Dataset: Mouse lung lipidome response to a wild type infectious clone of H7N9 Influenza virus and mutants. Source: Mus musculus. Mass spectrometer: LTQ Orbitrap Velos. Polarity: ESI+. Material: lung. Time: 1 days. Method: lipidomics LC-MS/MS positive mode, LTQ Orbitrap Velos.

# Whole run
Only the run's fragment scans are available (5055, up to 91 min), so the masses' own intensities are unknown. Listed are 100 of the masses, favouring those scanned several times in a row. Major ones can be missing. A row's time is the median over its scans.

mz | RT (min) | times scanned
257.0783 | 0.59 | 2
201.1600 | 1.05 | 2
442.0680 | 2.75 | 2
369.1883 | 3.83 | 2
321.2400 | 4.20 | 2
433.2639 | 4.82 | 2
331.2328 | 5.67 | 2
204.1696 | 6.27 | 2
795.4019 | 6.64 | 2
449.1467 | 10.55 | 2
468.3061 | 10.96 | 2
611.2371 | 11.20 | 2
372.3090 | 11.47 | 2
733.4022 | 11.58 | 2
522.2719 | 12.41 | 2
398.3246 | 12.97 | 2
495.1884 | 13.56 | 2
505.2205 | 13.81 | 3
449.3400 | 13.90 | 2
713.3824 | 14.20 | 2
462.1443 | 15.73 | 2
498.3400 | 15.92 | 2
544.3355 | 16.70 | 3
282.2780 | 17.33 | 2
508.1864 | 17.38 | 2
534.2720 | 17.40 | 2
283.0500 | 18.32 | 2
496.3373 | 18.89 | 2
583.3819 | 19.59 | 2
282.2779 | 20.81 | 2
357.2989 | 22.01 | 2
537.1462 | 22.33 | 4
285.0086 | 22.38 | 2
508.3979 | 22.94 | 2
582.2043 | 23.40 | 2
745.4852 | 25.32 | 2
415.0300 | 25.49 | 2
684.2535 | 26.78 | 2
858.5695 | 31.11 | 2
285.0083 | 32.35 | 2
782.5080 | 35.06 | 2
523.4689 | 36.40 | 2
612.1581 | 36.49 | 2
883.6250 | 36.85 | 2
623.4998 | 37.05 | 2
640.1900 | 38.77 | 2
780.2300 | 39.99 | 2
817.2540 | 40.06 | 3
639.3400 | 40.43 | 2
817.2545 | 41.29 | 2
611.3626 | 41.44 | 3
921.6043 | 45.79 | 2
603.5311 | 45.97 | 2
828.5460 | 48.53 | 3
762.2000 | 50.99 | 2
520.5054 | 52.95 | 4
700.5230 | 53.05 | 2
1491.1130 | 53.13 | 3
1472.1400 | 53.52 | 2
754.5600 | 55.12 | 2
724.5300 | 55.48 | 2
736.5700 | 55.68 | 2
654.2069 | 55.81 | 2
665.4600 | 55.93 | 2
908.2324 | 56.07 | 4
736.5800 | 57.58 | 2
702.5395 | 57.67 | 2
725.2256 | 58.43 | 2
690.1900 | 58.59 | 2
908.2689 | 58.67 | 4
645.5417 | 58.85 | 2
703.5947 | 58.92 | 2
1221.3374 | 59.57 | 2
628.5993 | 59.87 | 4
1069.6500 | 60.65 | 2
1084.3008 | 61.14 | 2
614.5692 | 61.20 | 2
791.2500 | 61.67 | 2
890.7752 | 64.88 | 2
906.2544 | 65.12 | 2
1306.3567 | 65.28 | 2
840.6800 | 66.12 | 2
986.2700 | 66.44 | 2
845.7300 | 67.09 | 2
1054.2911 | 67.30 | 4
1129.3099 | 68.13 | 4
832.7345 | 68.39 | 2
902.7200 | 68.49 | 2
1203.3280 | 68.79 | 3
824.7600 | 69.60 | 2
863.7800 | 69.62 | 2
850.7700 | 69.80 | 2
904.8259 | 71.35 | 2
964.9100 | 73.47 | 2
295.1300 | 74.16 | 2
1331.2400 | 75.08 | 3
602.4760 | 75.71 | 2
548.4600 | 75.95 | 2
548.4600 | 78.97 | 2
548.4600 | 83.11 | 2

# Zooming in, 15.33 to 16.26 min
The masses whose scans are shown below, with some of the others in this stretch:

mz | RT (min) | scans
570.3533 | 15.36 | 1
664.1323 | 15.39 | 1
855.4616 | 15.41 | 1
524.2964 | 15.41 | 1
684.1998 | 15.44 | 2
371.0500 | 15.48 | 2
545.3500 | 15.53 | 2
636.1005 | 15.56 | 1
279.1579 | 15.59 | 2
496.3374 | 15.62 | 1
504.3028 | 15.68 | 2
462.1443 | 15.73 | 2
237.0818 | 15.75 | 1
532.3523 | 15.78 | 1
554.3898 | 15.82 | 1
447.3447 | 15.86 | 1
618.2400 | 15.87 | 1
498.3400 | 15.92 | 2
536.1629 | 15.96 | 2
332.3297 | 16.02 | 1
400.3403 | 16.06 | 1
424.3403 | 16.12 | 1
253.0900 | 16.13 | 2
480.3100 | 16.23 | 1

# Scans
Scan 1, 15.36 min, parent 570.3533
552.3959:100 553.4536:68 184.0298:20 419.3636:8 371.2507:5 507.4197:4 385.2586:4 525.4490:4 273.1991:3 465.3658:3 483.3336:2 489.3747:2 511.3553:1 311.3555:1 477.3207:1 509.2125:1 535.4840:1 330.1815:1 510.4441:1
Composition C30H53NO7P+; not identified further. A better scan would help confirm this. Much of the strong signal is not assigned to this ion.

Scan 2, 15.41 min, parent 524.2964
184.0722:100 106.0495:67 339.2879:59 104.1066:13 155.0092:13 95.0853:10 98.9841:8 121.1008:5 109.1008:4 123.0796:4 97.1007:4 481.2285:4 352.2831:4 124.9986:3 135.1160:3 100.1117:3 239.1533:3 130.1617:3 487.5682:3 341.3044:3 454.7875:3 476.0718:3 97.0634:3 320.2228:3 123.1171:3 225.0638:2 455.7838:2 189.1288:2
[M+H]+ of LPS 18:1, C24H46NO9P. (p = 0.92).
Fragment ions:
  95.0853 C7H11+
  97.1007 C7H13+
  98.9841 H4O4P+
  104.1066 C5H14NO+
  106.0495 C3H8NO3+
  109.1008 C8H13+
  121.1008 C9H13+
  123.0796 C8H11O+
  155.0092 C3H8O5P+
  184.0722 C5H15NO4P+
  339.2879 C21H39O3+

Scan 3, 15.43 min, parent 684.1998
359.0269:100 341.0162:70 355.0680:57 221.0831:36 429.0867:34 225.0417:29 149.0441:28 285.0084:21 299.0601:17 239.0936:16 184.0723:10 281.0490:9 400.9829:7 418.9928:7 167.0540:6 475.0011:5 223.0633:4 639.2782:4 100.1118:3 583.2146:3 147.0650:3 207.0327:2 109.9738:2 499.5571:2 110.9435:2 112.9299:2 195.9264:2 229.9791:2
Reads as siloxane background ion. (p = 0.95)

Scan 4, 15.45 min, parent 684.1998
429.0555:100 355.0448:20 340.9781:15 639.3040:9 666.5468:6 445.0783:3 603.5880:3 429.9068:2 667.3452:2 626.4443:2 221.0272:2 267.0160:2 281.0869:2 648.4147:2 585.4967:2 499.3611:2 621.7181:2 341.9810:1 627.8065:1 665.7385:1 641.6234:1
Reads as siloxane background ion. A better scan would help confirm this. (p = 0.93)

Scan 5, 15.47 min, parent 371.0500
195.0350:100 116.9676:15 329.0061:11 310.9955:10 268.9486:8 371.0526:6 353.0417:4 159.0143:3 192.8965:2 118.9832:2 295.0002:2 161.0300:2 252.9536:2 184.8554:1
Candidate ion formulas, none certain: C15H16FN2O4S2+ 0.36. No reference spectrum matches.

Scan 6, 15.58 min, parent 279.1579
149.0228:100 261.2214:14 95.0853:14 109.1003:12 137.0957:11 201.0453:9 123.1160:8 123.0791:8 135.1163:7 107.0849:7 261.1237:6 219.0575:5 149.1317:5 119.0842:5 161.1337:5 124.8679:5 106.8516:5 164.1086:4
Ion C16H23O4+, likely [M+H]+ of C16H22O4; structure open. (p = 0.92). Likely class: Benzene and substituted derivatives.
Fragment ions:
  95.0853 C7H11+
  107.0849 C8H11+
  109.1003 C8H13+
  119.0842 C9H11+
  123.0791 C8H11O+
  123.1160 C9H15+
  135.1163 C10H15+
  137.0957 C9H13O+
  149.0228 C8H5O3+
  149.1317 C11H17+

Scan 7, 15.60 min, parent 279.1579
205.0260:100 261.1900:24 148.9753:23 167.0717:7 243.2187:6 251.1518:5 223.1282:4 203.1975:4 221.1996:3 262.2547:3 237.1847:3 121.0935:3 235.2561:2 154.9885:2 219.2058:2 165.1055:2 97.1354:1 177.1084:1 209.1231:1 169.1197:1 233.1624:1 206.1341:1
Composition C16H23O4+; not identified further. A better scan would help confirm this. Much of the strong signal is not assigned to this ion.

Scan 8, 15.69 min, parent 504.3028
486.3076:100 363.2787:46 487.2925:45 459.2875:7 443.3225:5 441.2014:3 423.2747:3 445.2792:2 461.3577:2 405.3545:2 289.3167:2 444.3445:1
Composition C25H47NO7P+; not identified further. A better scan would help confirm this. Much of the strong signal is not assigned to this ion.

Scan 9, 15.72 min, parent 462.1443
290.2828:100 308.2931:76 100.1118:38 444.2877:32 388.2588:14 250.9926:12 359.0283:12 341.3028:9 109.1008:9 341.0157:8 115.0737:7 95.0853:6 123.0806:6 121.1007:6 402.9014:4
Reads as siloxane background ion. A better scan would help confirm this. (p = 0.93)

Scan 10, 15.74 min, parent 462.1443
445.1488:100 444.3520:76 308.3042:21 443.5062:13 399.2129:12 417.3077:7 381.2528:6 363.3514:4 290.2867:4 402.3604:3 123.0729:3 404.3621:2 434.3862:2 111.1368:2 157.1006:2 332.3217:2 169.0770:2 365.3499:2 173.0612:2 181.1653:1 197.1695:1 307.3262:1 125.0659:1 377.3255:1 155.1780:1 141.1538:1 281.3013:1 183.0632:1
Reads as siloxane background ion. A better scan would help confirm this. (p = 0.93)

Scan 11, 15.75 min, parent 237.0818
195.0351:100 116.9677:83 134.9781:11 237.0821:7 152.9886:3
Reads as inorganic or metal-containing ion. (p = 0.93)

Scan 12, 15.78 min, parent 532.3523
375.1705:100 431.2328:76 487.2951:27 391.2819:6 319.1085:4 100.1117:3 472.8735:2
Precursor loses C2H7N to 487.2951. Candidate ion formulas, none certain: C31H51NO4P+ 0.31. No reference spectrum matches.

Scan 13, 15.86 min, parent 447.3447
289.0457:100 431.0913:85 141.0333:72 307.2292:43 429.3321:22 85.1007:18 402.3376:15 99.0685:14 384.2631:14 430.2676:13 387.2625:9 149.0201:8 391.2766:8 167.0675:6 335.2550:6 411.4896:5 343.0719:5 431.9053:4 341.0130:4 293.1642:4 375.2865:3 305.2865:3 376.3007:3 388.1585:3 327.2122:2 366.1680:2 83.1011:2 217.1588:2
Tentative composition C28H47O4+. Much of the strong signal is not assigned to this ion.

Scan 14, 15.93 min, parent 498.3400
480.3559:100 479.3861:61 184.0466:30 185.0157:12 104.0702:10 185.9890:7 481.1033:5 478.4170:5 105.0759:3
Tentative composition C27H48NO7+. A better scan would help confirm this. Much of the strong signal is not assigned to this ion.

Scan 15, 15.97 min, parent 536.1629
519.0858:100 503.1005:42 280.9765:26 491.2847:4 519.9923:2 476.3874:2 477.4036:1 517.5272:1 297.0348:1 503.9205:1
Reads as siloxane background ion. A better scan would help confirm this. (p = 0.93)

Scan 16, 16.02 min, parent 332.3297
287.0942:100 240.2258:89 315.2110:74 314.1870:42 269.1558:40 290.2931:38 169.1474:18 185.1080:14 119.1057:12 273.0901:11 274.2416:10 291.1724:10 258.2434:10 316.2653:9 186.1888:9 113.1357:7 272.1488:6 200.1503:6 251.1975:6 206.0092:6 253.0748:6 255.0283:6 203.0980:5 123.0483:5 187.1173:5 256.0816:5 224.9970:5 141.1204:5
Composition C23H42N+; not identified further. A better scan would help confirm this. Much of the strong signal is not assigned to this ion.

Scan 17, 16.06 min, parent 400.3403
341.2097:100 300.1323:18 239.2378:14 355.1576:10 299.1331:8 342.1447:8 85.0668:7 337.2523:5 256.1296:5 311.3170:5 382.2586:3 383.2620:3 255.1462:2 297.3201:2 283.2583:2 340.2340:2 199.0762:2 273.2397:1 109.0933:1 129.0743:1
Tentative composition C23H46NO4+. Much of the strong signal is not assigned to this ion.

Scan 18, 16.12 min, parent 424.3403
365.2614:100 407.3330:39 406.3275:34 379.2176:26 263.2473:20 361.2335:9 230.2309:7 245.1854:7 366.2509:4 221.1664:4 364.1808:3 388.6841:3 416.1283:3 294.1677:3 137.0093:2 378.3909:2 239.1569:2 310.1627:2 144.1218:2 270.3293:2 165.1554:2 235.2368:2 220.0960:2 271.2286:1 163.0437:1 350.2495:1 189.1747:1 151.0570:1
Tentative composition C25H46NO4+. Much of the strong signal is not assigned to this ion.

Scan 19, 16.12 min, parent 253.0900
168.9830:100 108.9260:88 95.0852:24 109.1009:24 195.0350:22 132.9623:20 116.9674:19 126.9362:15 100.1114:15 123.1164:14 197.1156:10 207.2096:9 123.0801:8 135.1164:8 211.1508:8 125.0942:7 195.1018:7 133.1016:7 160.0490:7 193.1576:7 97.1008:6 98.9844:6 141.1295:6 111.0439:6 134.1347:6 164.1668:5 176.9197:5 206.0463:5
By mass alone: 135.1164 C10H15+, 123.1164 C9H15+, 123.0801 C8H11O+, 111.0439 C6H7O2+, 109.1009 C8H13+, 97.1008 C7H13+, 95.0852 C7H11+. Formula: undetermined. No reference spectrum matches.

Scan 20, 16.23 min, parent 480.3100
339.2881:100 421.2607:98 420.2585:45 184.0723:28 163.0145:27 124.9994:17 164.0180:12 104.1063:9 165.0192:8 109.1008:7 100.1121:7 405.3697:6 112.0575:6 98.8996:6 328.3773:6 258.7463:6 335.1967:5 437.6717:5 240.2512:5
By mass alone: 109.1008 C8H13+, 104.1063 C5H14NO+, 100.1121 C6H14N+. Formula: undetermined. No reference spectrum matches.

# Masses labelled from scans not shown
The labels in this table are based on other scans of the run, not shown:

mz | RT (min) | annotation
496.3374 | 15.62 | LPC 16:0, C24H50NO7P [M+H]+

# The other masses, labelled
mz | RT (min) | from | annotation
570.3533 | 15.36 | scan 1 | probably C30H53NO7P+ (the spectrum may be mixed)
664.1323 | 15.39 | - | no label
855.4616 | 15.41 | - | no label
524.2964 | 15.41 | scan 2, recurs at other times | LPS 18:1, C24H46NO9P [M+H]+ (perhaps background, or a peak's tail)
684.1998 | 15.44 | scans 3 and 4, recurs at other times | probably a siloxane background ion (perhaps background, or a peak's tail)
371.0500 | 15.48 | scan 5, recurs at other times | no label (perhaps background, or a peak's tail)
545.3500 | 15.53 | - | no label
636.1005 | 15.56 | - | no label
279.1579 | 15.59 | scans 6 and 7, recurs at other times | probably C16H22O4 [M+H]+ (perhaps background, or a peak's tail)
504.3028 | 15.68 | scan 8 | probably C25H47NO7P+ (the spectrum may be mixed)
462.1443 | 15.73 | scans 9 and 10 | probably a siloxane background ion
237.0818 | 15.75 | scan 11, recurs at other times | probably an inorganic or metal-containing ion (perhaps background, or a peak's tail)
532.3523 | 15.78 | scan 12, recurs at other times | no label (perhaps background, or a peak's tail)
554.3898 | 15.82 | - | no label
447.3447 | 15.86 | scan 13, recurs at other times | tentatively C28H47O4+ (the spectrum may be mixed) (perhaps background, or a peak's tail)
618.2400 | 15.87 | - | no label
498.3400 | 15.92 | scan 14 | tentatively C27H48NO7+ (the spectrum may be mixed)
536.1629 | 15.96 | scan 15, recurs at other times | probably a siloxane background ion (perhaps background, or a peak's tail)
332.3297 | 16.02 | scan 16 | probably C23H42N+ (the spectrum may be mixed)
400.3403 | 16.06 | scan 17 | tentatively C23H46NO4+ (the spectrum may be mixed)
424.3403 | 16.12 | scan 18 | tentatively C25H46NO4+ (the spectrum may be mixed)
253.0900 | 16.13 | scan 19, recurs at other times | no label (perhaps background, or a peak's tail)
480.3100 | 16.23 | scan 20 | no label